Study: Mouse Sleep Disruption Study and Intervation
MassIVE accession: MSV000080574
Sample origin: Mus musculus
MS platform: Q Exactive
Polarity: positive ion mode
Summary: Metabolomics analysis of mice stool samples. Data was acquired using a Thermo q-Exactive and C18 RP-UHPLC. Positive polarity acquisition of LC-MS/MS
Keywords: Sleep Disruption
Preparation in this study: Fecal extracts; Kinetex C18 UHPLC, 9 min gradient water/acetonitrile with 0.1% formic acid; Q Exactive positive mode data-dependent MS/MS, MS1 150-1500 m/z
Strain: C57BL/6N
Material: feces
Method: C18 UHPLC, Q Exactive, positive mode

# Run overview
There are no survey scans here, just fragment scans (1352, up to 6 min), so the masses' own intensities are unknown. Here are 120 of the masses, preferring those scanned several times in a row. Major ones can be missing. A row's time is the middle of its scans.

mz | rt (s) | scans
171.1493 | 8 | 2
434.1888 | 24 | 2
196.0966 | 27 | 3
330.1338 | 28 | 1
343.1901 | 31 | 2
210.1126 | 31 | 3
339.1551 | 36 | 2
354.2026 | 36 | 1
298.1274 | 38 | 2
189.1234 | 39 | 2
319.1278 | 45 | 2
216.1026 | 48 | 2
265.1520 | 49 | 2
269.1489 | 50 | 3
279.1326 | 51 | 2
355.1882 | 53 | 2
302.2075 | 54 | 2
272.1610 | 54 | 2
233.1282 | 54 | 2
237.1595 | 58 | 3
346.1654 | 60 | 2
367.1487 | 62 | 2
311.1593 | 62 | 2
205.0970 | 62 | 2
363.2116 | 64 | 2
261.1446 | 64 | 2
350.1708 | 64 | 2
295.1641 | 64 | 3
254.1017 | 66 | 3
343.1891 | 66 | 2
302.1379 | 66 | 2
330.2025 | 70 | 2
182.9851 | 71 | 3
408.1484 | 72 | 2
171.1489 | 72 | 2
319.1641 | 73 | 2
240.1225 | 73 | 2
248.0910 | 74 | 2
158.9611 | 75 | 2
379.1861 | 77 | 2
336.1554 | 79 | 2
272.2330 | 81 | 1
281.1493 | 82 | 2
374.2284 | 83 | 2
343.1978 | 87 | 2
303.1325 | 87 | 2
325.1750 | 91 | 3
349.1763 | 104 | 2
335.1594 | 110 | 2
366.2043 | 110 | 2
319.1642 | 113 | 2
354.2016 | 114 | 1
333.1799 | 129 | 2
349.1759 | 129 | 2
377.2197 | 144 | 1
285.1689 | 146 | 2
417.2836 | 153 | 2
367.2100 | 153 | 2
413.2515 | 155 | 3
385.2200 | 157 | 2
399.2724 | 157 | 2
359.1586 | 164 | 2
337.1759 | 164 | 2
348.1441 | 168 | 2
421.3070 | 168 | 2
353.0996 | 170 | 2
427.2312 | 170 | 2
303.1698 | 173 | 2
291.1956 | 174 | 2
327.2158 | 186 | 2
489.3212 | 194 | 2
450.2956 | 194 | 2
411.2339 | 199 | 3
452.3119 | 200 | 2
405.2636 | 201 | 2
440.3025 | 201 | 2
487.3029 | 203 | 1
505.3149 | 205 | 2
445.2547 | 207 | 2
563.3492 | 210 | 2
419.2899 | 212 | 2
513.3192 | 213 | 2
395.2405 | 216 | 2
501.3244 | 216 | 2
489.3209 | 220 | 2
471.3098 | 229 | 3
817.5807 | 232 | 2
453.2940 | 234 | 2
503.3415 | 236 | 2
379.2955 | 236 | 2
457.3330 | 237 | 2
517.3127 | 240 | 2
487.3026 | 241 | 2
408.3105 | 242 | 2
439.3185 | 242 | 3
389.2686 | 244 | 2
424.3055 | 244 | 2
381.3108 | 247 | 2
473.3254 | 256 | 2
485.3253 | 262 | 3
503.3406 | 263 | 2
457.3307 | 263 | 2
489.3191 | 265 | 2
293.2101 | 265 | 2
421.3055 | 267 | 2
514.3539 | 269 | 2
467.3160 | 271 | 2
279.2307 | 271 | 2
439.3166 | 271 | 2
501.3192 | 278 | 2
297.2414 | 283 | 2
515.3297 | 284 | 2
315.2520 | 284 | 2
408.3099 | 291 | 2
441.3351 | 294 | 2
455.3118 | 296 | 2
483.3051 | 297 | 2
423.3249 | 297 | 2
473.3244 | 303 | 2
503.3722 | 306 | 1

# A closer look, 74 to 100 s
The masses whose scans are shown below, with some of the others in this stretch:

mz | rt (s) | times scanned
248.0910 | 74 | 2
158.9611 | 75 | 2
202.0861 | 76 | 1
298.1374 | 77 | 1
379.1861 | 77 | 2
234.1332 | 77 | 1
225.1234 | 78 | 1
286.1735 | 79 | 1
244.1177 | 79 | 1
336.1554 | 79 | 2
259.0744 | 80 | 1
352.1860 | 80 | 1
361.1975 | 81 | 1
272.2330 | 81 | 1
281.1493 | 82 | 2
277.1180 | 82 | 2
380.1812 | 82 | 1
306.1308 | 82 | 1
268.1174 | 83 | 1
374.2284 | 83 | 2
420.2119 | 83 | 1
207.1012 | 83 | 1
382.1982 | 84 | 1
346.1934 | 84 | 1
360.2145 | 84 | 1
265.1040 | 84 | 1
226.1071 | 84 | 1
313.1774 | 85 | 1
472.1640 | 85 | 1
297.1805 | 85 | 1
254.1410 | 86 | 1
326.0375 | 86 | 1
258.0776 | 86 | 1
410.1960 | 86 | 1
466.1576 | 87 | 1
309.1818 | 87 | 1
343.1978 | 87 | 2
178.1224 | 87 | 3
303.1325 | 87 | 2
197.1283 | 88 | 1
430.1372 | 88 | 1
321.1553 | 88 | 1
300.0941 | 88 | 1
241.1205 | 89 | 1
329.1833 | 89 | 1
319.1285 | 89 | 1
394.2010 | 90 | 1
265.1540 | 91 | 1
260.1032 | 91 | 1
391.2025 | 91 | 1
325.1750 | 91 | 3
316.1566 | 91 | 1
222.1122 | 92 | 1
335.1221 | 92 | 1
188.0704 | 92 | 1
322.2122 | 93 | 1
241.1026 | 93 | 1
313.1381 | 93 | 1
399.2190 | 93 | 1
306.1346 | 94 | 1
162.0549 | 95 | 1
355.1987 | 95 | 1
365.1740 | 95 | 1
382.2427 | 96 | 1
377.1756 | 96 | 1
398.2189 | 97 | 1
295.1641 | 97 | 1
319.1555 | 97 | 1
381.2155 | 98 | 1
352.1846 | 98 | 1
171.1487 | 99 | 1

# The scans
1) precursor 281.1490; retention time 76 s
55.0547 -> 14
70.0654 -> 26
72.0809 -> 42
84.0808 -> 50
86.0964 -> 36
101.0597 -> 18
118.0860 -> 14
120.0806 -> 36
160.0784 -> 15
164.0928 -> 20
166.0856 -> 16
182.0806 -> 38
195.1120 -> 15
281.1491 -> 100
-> Likely Val-Tyr, CC(C)C(N)C(=O)NC(Cc1ccc(O)cc1)C(=O)O or a close isomer (C14H20N2O4, [M+H]+). Likely class: Carboxylic acids and derivatives.
Structure candidates for C14H20N2O4 [M+H]+, most likely first: Val-Tyr, CC(C)C(N)C(=O)NC(Cc1ccc(O)cc1)C(=O)O (41%); other (59%)
Peak assignments: 55.0547 = C4H7+; 70.0654 = C4H8N+; 72.0809 = C4H10N+; 84.0808 = C5H10N+; 86.0964 = C5H12N+; 101.0597 = C5H9O2+; 118.0860 = C5H12NO2+; 166.0856 = C9H12NO2+; 182.0806 = C9H12NO3+ (loss of C5H9NO); 195.1120 = C10H15N2O2+ (loss of C4H6O2); 281.1491 = C14H21N2O4+ precursor

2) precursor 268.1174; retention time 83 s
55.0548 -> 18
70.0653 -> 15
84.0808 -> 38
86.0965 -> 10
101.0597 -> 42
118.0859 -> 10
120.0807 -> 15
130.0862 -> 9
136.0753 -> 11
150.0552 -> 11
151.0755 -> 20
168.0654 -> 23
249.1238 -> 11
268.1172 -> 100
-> Likely formula C13H17NO5 ([M+H]+, ion C13H18NO5+).
Peak assignments: 55.0548 = C4H7+; 70.0653 = C4H8N+; 84.0808 = C5H10N+; 86.0965 = C5H12N+; 101.0597 = C5H9O2+; 118.0859 = C5H12NO2+; 136.0753 = C8H10NO+; 150.0552 = C8H8NO2+; 151.0755 = C9H11O2+; 168.0654 = C8H10NO3+; 268.1172 = C13H18NO5+ precursor

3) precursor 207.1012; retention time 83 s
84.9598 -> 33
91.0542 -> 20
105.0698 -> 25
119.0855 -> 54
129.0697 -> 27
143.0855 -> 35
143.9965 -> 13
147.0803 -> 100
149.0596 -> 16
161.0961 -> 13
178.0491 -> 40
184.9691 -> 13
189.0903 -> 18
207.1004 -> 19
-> The ion is C12H15O3+.
Structure candidates for C12H14O3 [M+H]+, most likely first: CC(=O)C=CC=CC=CC1CCC(=O)O1 (in silico) (6%); 1,5,5a,6,7,8a,9,9a-octahydroazuleno[6,7-b]furan-2,8-dione, O=C1CC2CC3C(=O)CCC3CC=C2O1 (6%); other (88%)
Peak assignments: 91.0542 = C7H7+; 105.0698 = C8H9+; 119.0855 = C9H11+ (loss of C3H4O3); 129.0697 = C10H9+ (loss of C2H6O3); 143.0855 = C11H11+ (loss of CH2O2 + H2O); 147.0803 = C10H11O+ (loss of C2H4O2); 149.0596 = C9H9O2+ (loss of C3H6O); 161.0961 = C11H13O+ (loss of CH2O2); 189.0903 = C12H13O2+ (loss of H2O); 207.1004 = C12H15O3+ precursor

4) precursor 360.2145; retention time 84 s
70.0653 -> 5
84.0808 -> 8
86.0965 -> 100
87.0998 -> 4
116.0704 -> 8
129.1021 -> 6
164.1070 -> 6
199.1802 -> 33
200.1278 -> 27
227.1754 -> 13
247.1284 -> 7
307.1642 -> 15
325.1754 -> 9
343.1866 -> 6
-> [M+H]+ of C16H29N3O6; a weak lead is Leu-Leu-Asp, CC(C)CC(N)C(=O)NC(CC(C)C)C(=O)NC(CC(=O)O)C(=O)O or something close to it.
Structure candidates for C16H29N3O6 [M+H]+, most likely first: Leu-Leu-Asp, CC(C)CC(N)C(=O)NC(CC(C)C)C(=O)NC(CC(=O)O)C(=O)O (30%); Leu-Ile-Asp, CCC(C)C(NC(=O)C(N)CC(C)C)C(=O)NC(CC(=O)O)C(=O)O (7%); Ile-Leu-Asp, CCC(C)C(N)C(=O)NC(CC(C)C)C(=O)NC(CC(=O)O)C(=O)O (5%); Ile-Ile-Asp, CCC(C)C(N)C(=O)NC(C(=O)NC(CC(=O)O)C(=O)O)C(C)CC (5%); other (53%)
Peak assignments: 70.0653 = C4H8N+; 84.0808 = C5H10N+; 86.0965 = C5H12N+; 116.0704 = C5H10NO2+; 129.1021 = C6H13N2O+; 164.1070 = C10H14NO+; 199.1802 = C11H23N2O+; 200.1278 = C10H18NO3+; 227.1754 = C12H23N2O2+; 247.1284 = C10H19N2O5+; 307.1642 = C16H23N2O4+ (loss of 2 H2O + NH3); 325.1754 = C16H25N2O5+ (loss of H2O + NH3); 343.1866 = C16H27N2O6+ (loss of NH3)

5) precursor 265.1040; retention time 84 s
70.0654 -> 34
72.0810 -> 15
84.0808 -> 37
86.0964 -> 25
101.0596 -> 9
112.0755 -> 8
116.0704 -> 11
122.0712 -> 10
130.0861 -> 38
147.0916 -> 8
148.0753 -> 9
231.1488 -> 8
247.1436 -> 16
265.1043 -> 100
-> Fragments with one fitting formula: 116.0704 C5H10NO2+, 72.0810 C4H10N+, 70.0654 C4H8N+. No formula scored well. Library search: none.

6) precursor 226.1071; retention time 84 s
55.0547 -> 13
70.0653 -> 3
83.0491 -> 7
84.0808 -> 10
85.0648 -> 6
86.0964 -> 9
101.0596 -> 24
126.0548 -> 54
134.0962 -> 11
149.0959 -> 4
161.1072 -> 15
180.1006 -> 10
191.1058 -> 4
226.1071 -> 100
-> Likely formula C11H15NO4 ([M+H]+, ion C11H16NO4+).
Structure candidates for C11H15NO4 [M+H]+, most likely first: 5-(3-hydroxy-2-methyl-4-oxo-1-pyridinyl)pentanoic acid, Cc1c(O)c(=O)ccn1CCCCC(=O)O (24%); other (76%)
Peak assignments: 55.0547 = C4H7+; 70.0653 = C4H8N+; 83.0491 = C5H7O+; 84.0808 = C5H10N+; 85.0648 = C5H9O+; 86.0964 = C5H12N+; 101.0596 = C5H9O2+; 126.0548 = C6H8NO2+; 134.0962 = C9H12N+ (loss of C2H4O4); 149.0959 = C10H13O+ (loss of CH3NO3); 180.1006 = C10H14NO2+ (loss of CH2O2); 226.1071 = C11H16NO4+ precursor

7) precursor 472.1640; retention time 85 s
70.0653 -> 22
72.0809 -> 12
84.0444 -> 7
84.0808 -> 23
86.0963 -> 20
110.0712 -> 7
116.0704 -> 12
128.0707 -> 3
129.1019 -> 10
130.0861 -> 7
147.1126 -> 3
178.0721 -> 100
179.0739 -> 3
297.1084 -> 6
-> Fragments with one fitting formula: 116.0704 C5H10NO2+, 86.0963 C5H12N+, 84.0808 C5H10N+, 84.0444 C4H6NO+, 72.0809 C4H10N+, 70.0653 C4H8N+. No formula scored well. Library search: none.

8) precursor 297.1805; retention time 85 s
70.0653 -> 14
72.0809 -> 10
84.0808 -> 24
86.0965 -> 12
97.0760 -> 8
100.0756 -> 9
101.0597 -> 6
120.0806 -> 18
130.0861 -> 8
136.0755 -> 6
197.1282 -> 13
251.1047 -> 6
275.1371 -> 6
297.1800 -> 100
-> The ion is C15H25N2O4+.
Peak assignments: 70.0653 = C4H8N+; 72.0809 = C4H10N+; 84.0808 = C5H10N+; 86.0965 = C5H12N+; 97.0760 = C5H9N2+; 100.0756 = C5H10NO+; 101.0597 = C5H9O2+; 136.0755 = C8H10NO+; 197.1282 = C10H17N2O2+; 297.1800 = C15H25N2O4+ precursor

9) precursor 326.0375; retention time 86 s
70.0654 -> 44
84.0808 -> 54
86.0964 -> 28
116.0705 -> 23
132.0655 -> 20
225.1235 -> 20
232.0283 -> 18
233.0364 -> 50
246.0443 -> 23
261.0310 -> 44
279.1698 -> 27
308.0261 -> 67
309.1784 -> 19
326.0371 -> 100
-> Ion formula probably C11H12N5O3S2+.
Structure candidates for C11H11N5O3S2 [M+H]+, most likely first: Urothion, CSc1c(C(O)CO)sc2nc3nc(N)[nH]c(=O)c3nc12 (39%); other (61%)
Peak assignments: 70.0654 = C4H8N+; 232.0283 = C9H6N5OS+ (loss of C2H6O2S); 246.0443 = C10H8N5OS+ (loss of CH4O2S); 261.0310 = C10H7N5O2S+•; 308.0261 = C11H10N5O2S2+ (loss of H2O); 326.0371 = C11H12N5O3S2+ precursor

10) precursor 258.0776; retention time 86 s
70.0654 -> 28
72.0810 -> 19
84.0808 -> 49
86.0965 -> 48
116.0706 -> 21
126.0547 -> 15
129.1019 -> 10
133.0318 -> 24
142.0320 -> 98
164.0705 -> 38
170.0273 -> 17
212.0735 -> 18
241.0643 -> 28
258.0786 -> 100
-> Likely formula C11H15NO4S ([M+H]+, ion C11H16NO4S+).
Peak assignments: 70.0654 = C4H8N+; 72.0810 = C4H10N+; 84.0808 = C5H10N+; 86.0965 = C5H12N+; 116.0706 = C5H10NO2+; 126.0547 = C6H8NO2+; 133.0318 = C5H9O2S+; 142.0320 = C6H8NOS+; 164.0705 = C9H10NO2+ (loss of C2H6O2S); 170.0273 = C7H8NO2S+ (loss of C4H8O2); 212.0735 = C10H14NO2S+ (loss of CH2O2); 258.0786 = C11H16NO4S+ precursor

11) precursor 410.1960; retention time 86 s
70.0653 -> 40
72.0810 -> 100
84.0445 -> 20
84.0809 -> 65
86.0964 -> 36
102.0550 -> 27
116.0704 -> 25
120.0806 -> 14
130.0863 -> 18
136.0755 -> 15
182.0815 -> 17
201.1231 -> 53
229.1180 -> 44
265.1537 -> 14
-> Fragments with one fitting formula: 116.0704 C5H10NO2+, 102.0550 C4H8NO2+, 86.0964 C5H12N+, 84.0809 C5H10N+, 84.0445 C4H6NO+, 72.0810 C4H10N+, 70.0653 C4H8N+. No formula scored well. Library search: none.

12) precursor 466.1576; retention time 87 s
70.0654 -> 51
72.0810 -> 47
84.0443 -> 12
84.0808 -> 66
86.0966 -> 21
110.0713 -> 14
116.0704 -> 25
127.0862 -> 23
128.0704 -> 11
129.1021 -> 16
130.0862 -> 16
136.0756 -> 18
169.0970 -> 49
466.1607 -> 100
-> Fragments with one fitting formula: 116.0704 C5H10NO2+, 86.0966 C5H12N+, 84.0808 C5H10N+, 84.0443 C4H6NO+, 72.0810 C4H10N+, 70.0654 C4H8N+. Formula candidates: C28H24N3O2S+ 0.12. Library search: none.

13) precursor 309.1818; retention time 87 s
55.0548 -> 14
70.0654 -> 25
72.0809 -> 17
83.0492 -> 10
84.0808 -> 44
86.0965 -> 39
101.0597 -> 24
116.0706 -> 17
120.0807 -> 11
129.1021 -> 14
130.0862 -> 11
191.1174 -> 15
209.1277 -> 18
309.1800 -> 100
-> Likely formula C16H24N2O4 ([M+H]+, ion C16H25N2O4+).
Peak assignments: 55.0548 = C4H7+; 70.0654 = C4H8N+; 72.0809 = C4H10N+; 83.0492 = C5H7O+; 84.0808 = C5H10N+; 86.0965 = C5H12N+; 101.0597 = C5H9O2+; 116.0706 = C5H10NO2+; 129.1021 = C6H13N2O+; 191.1174 = C11H15N2O+; 209.1277 = C11H17N2O2+; 309.1800 = C16H25N2O4+ precursor

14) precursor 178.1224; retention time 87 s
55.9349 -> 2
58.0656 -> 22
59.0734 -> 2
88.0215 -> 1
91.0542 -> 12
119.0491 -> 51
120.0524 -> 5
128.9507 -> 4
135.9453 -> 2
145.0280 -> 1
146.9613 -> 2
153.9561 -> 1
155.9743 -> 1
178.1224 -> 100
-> The ion is C11H16NO+. Likely class: Benzene and substituted derivatives.
Structure candidates for C11H16NO [M]+, most likely first: (3-formylphenyl)methyl-trimethylazanium, C[N+](C)(C)Cc1cccc(C=O)c1 (34%); (2-formylphenyl)methyl-trimethylazanium, C[N+](C)(C)Cc1ccccc1C=O (27%); trimethyl(phenacyl)azanium, C[N+](C)(C)CC(=O)c1ccccc1 (16%); (4-formylphenyl)methyl-trimethylazanium, C[N+](C)(C)Cc1ccc(C=O)cc1 (4%); other (19%)
Peak assignments: 58.0656 = C3H8N+; 91.0542 = C7H7+ (loss of C4H9NO); 119.0491 = C8H7O+ (loss of C3H9N); 178.1224 = C11H16NO+ precursor

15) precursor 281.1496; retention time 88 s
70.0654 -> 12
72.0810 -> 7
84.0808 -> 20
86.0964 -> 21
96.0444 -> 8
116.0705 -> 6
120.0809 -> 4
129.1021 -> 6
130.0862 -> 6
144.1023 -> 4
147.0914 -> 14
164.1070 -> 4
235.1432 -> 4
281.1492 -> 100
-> Likely formula C14H20N2O4 ([M+H]+, ion C14H21N2O4+). Likely class: Carboxylic acids and derivatives.
Peak assignments: 70.0654 = C4H8N+; 72.0810 = C4H10N+; 84.0808 = C5H10N+; 86.0964 = C5H12N+; 96.0444 = C5H6NO+; 116.0705 = C5H10NO2+; 129.1021 = C6H13N2O+; 144.1023 = C7H14NO2+; 147.0914 = C9H11N2+; 164.1070 = C10H14NO+; 235.1432 = C13H19N2O2+ (loss of CH2O2); 281.1492 = C14H21N2O4+ precursor

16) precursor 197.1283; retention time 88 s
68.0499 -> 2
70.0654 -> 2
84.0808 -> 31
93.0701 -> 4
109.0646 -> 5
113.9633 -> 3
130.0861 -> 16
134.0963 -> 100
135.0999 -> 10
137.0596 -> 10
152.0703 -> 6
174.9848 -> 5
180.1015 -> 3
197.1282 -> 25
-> The ion is C10H17N2O2+.
Peak assignments: 84.0808 = C5H10N+; 109.0646 = C7H9O+ (loss of C3H8N2O); 134.0963 = C9H12N+ (loss of CH5NO2); 137.0596 = C8H9O2+ (loss of C2H8N2); 152.0703 = C8H10NO2+ (loss of C2H7N); 197.1282 = C10H17N2O2+ precursor

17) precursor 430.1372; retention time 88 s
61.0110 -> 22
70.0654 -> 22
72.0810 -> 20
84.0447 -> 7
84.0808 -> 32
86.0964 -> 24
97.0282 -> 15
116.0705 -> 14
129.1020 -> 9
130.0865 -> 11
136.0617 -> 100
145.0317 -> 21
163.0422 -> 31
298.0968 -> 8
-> Likely formula C16H23N5O7S ([M+H]+, ion C16H24N5O7S+). This scan alone may not settle the call.
Structure candidates for C16H23N5O7S [M+H]+, most likely first: CSCC1OC(n2cnc3c(NC4OC(CO)C(O)C4O)ncnc32)C(O)C1O (in silico) (16%); other (84%)
Peak assignments: 61.0110 = C2H5S+; 70.0654 = C4H8N+; 72.0810 = C4H10N+; 84.0447 = C4H6NO+; 84.0808 = C5H10N+; 86.0964 = C5H12N+; 97.0282 = C5H5O2+; 116.0705 = C5H10NO2+; 129.1020 = C6H13N2O+; 136.0617 = C5H6N5+; 145.0317 = C6H9O2S+; 163.0422 = C6H11O3S+; 298.0968 = C11H16N5O3S+

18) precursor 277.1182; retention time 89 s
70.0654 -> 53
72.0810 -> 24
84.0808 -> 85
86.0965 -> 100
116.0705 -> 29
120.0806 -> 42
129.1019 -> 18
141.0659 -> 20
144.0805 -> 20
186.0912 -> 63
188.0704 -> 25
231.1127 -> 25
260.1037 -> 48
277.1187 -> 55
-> Likely formula C14H16N2O4 ([M+H]+, ion C14H17N2O4+).
Peak assignments: 70.0654 = C4H8N+; 72.0810 = C4H10N+; 84.0808 = C5H10N+; 86.0965 = C5H12N+; 116.0705 = C5H10NO2+; 129.1019 = C6H13N2O+; 141.0659 = C6H9N2O2+; 144.0805 = C10H10N+; 186.0912 = C12H12NO+ (loss of C2H5NO3); 188.0704 = C11H10NO2+ (loss of C3H7NO2); 231.1127 = C13H15N2O2+ (loss of CH2O2); 277.1187 = C14H17N2O4+ precursor

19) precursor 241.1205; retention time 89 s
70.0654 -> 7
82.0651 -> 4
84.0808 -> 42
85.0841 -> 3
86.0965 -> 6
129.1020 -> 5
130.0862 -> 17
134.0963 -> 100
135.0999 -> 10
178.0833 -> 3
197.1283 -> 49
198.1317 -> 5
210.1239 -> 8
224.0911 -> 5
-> Fragments with one fitting formula: 134.0963 C9H12N+, 86.0965 C5H12N+, 84.0808 C5H10N+, 70.0654 C4H8N+. No formula scored well. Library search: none.

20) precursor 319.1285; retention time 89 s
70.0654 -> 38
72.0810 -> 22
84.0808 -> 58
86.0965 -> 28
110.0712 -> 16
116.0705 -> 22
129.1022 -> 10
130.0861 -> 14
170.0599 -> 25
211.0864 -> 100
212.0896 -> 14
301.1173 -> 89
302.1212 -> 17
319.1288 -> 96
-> Likely formula C16H18N2O5 ([M+H]+, ion C16H19N2O5+).
Structure candidates for C16H18N2O5 [M+H]+, most likely first: 1-(9H-pyrido[3,4-b]indol-1-yl)pentane-1,2,3,4,5-pentol, OCC(O)C(O)C(O)C(O)c1nccc2c1[nH]c1ccccc12 (in silico) (11%); OCc1cc2c([nH]c3ccccc32)c(C(O)C(O)C(O)CO)n1 (6%); 1-(1H-perimidin-2-yl)pentane-1,2,3,4,5-pentol, OCC(O)C(O)C(O)C(O)C1=Nc2cccc3cccc(c23)N1 (4%); other (79%)
Peak assignments: 70.0654 = C4H8N+; 72.0810 = C4H10N+; 84.0808 = C5H10N+; 86.0965 = C5H12N+; 116.0705 = C5H10NO2+; 129.1022 = C6H13N2O+; 170.0599 = C11H8NO+; 211.0864 = C13H11N2O+; 301.1173 = C16H17N2O4+ (loss of H2O); 319.1288 = C16H19N2O5+ precursor

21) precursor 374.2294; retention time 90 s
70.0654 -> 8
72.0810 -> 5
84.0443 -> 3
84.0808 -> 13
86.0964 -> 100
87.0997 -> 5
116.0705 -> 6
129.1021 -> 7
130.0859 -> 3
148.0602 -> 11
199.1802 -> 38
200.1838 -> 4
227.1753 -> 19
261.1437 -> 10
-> [M+H]+ of C17H31N3O6; a weak lead is Ile-Ile-Glu, CCC(C)C(N)C(=O)NC(C(=O)NC(CCC(=O)O)C(=O)O)C(C)CC or something close to it.
Structure candidates for C17H31N3O6 [M+H]+, most likely first: Ile-Ile-Glu, CCC(C)C(N)C(=O)NC(C(=O)NC(CCC(=O)O)C(=O)O)C(C)CC (17%); Leu-Leu-Glu, CC(C)CC(N)C(=O)NC(CC(C)C)C(=O)NC(CCC(=O)O)C(=O)O (10%); Ile-Leu-Glu, CCC(C)C(N)C(=O)NC(CC(C)C)C(=O)NC(CCC(=O)O)C(=O)O (7%); Leu-Ile-Glu, CCC(C)C(NC(=O)C(N)CC(C)C)C(=O)NC(CCC(=O)O)C(=O)O (5%); other (61%)
Peak assignments: 70.0654 = C4H8N+; 72.0810 = C4H10N+; 84.0808 = C5H10N+; 86.0964 = C5H12N+; 116.0705 = C5H10NO2+; 129.1021 = C6H13N2O+; 148.0602 = C5H10NO4+; 199.1802 = C11H23N2O+; 227.1753 = C12H23N2O2+; 261.1437 = C11H21N2O5+

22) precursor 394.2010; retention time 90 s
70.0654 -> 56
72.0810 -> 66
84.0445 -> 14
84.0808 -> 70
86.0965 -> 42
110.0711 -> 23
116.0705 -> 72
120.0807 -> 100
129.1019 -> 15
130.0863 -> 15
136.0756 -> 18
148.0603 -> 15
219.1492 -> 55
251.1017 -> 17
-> Fragments with one fitting formula: 116.0705 C5H10NO2+, 86.0965 C5H12N+, 84.0808 C5H10N+, 84.0445 C4H6NO+, 72.0810 C4H10N+, 70.0654 C4H8N+. No formula scored well. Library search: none.

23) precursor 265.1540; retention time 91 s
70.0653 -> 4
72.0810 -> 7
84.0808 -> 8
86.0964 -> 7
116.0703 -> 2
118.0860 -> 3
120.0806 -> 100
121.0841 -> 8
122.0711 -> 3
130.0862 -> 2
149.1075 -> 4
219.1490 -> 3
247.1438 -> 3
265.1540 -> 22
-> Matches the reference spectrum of Phenylalanylvaline. Formula C14H20N2O3, ion [M+H]+, structure CC(C)C(NC(=O)C(N)Cc1ccccc1)C(=O)O.
Peak assignments: 70.0653 = C4H8N+; 72.0810 = C4H10N+ valine immonium; 84.0808 = C5H10N+; 86.0964 = C5H12N+; 118.0860 = C5H12NO2+ (piece *NC(C(=O)O)C(C)C); 219.1490 = C13H19N2O+ (loss of CH2O2); 265.1540 = C14H21N2O3+ precursor

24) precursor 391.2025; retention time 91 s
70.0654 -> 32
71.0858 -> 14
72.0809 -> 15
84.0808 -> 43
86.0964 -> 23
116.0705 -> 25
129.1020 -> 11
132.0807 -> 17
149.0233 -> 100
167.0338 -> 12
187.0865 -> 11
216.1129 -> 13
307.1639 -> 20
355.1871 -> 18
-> Fragments with one fitting formula: 132.0807 C9H10N+, 116.0705 C5H10NO2+, 86.0964 C5H12N+, 84.0808 C5H10N+, 72.0809 C4H10N+, 71.0858 C5H11+, 70.0654 C4H8N+. No formula scored well. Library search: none.

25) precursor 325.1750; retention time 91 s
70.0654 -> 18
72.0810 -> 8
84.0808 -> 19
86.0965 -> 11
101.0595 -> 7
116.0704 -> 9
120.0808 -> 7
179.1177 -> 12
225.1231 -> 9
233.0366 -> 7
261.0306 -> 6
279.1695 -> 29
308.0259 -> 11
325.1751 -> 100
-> Ion formula probably C16H25N2O5+. This ion alone may not settle the call.
Peak assignments: 70.0654 = C4H8N+; 72.0810 = C4H10N+; 84.0808 = C5H10N+; 86.0965 = C5H12N+; 101.0595 = C5H9O2+; 116.0704 = C5H10NO2+; 179.1177 = C10H15N2O+; 225.1231 = C11H17N2O3+; 279.1695 = C15H23N2O3+ (loss of CH2O2); 325.1751 = C16H25N2O5+ precursor

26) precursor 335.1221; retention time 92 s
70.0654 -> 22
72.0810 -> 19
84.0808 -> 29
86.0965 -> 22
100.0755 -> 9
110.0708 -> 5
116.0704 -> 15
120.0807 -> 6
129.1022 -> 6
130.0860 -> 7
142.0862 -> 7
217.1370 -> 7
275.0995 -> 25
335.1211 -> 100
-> Precursor loses C2H4O2 to 275.0995. Fragments with one fitting formula: 116.0704 C5H10NO2+, 86.0965 C5H12N+, 84.0808 C5H10N+, 72.0810 C4H10N+, 70.0654 C4H8N+. Formula candidates: C12H23N4O3S2+ 0.12. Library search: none.

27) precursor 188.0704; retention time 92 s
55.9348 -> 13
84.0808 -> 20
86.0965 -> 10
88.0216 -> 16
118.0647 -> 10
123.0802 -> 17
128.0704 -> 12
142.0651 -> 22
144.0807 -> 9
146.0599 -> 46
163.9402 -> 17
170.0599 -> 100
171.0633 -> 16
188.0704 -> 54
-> The ion is C11H10NO2+.
Peak assignments: 118.0647 = C8H8N+ (loss of C3H2O2); 142.0651 = C10H8N+ (loss of CH2O2); 144.0807 = C10H10N+ (loss of CO2); 146.0599 = C9H8NO+ (loss of C2H2O); 170.0599 = C11H8NO+ (loss of H2O); 188.0704 = C11H10NO2+ precursor

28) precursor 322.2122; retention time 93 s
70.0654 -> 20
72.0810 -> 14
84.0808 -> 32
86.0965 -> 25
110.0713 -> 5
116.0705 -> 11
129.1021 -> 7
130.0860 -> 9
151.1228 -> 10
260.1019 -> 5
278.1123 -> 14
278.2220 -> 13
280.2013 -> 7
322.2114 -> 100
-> Likely formula C17H27N3O3 ([M+H]+, ion C17H28N3O3+).
Peak assignments: 70.0654 = C4H8N+; 72.0810 = C4H10N+; 84.0808 = C5H10N+; 86.0965 = C5H12N+; 110.0713 = C5H8N3+; 116.0705 = C5H10NO2+; 129.1021 = C6H13N2O+; 151.1228 = C9H15N2+; 278.2220 = C16H28N3O+ (loss of CO2); 280.2013 = C15H26N3O2+ (loss of C2H2O); 322.2114 = C17H28N3O3+ precursor

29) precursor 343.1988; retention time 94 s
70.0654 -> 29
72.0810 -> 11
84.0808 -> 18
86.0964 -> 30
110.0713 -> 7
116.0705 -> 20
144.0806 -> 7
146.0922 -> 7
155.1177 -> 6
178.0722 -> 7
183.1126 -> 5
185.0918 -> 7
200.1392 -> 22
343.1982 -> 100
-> Likely formula C15H26N4O5 ([M+H]+, ion C15H27N4O5+).
Structure candidates for C15H26N4O5 [M+H]+, most likely first: Asn-Ile-Pro, CCC(C)C(NC(=O)C(N)CC(N)=O)C(=O)N1CCCC1C(=O)O (11%); Asn-Leu-Pro, CC(C)CC(NC(=O)C(N)CC(N)=O)C(=O)N1CCCC1C(=O)O (6%); other (83%)
Peak assignments: 70.0654 = C4H8N+; 72.0810 = C4H10N+; 84.0808 = C5H10N+; 86.0964 = C5H12N+; 110.0713 = C5H8N3+; 116.0705 = C5H10NO2+; 144.0806 = C10H10N+; 146.0922 = C5H12N3O2+; 155.1177 = C8H15N2O+; 178.0722 = C6H12NO5+; 183.1126 = C9H15N2O2+; 185.0918 = C8H13N2O3+; 200.1392 = C9H18N3O2+; 343.1982 = C15H27N4O5+ precursor

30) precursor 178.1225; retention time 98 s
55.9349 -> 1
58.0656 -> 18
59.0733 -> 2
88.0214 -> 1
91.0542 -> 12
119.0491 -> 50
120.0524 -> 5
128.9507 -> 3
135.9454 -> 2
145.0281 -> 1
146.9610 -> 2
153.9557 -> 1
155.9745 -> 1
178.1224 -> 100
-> The ion is C11H16NO+.
Structure candidates for C11H16NO [M]+, most likely first: (3-formylphenyl)methyl-trimethylazanium, C[N+](C)(C)Cc1cccc(C=O)c1 (34%); (2-formylphenyl)methyl-trimethylazanium, C[N+](C)(C)Cc1ccccc1C=O (27%); trimethyl(phenacyl)azanium, C[N+](C)(C)CC(=O)c1ccccc1 (16%); (4-formylphenyl)methyl-trimethylazanium, C[N+](C)(C)Cc1ccc(C=O)cc1 (4%); other (19%)
Peak assignments: 58.0656 = C3H8N+; 91.0542 = C7H7+ (loss of C4H9NO); 119.0491 = C8H7O+ (loss of C3H9N); 178.1224 = C11H16NO+ precursor

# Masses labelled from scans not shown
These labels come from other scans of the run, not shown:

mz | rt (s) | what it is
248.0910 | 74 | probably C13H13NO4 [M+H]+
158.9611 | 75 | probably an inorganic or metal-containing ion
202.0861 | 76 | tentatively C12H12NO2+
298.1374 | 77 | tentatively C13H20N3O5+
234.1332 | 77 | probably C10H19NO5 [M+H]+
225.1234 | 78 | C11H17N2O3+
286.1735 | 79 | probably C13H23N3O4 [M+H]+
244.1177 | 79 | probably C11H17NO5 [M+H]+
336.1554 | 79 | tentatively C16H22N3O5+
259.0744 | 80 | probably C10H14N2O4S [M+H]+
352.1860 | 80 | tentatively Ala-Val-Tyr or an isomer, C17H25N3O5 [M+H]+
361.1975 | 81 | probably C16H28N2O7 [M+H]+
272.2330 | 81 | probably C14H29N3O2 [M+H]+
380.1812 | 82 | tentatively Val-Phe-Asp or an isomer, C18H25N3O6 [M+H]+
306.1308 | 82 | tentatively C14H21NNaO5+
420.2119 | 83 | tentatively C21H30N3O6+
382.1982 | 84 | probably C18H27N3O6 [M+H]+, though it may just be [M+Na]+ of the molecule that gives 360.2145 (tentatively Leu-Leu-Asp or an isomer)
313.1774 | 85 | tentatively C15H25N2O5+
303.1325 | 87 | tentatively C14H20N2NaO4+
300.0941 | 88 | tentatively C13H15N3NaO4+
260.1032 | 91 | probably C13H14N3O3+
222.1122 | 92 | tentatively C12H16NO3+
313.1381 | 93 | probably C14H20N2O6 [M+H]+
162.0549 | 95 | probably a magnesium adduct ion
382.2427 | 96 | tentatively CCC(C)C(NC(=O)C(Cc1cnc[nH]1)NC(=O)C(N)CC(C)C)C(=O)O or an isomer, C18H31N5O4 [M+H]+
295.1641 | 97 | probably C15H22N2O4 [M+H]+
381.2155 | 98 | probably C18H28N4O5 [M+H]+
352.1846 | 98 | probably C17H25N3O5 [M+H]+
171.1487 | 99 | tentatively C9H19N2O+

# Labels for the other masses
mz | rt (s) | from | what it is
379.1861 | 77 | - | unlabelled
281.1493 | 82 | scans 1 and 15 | likely Val-Tyr or an isomer, C14H20N2O4 [M+H]+
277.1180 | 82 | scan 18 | probably C14H16N2O4 [M+H]+
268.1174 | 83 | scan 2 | probably C13H17NO5 [M+H]+
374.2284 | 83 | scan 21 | tentatively Ile-Ile-Glu or an isomer, C17H31N3O6 [M+H]+
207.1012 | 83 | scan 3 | C12H15O3+
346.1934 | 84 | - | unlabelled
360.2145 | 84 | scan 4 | tentatively Leu-Leu-Asp or an isomer, C16H29N3O6 [M+H]+
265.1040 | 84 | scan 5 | unlabelled
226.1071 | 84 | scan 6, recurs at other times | probably C11H15NO4 [M+H]+ (perhaps background, or a peak's tail)
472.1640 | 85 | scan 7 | unlabelled
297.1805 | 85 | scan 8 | C15H25N2O4+
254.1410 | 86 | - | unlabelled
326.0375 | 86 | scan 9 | tentatively C11H12N5O3S2+
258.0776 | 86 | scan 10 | probably C11H15NO4S [M+H]+
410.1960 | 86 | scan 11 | unlabelled
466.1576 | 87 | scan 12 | unlabelled
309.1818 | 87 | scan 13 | probably C16H24N2O4 [M+H]+
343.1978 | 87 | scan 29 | probably C15H26N4O5 [M+H]+
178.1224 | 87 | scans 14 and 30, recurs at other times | C11H16NO+ (perhaps background, or a peak's tail)
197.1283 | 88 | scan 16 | C10H17N2O2+
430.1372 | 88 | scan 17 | probably C16H23N5O7S [M+H]+
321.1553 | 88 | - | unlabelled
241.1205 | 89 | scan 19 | unlabelled
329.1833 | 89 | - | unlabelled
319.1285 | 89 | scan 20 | probably C16H18N2O5 [M+H]+
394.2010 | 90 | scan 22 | unlabelled
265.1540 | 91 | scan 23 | putatively Phenylalanylvaline, C14H20N2O3 [M+H]+
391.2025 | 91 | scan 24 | unlabelled
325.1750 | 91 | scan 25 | tentatively C16H25N2O5+
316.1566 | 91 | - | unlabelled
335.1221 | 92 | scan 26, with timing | probably [M+Na]+ of the molecule that gives 313.1381 (C14H20N2O6)
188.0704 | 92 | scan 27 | C11H10NO2+
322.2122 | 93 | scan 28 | probably C17H27N3O3 [M+H]+
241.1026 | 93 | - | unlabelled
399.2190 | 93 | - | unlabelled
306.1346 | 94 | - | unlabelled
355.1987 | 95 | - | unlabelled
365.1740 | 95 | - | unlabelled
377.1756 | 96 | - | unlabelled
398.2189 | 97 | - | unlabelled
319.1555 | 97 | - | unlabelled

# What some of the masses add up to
- At 93 s, 2 masses probably come from one molecule, C14H20N2O6: 313.1381 [M+H]+ and 335.1221 [M+Na]+.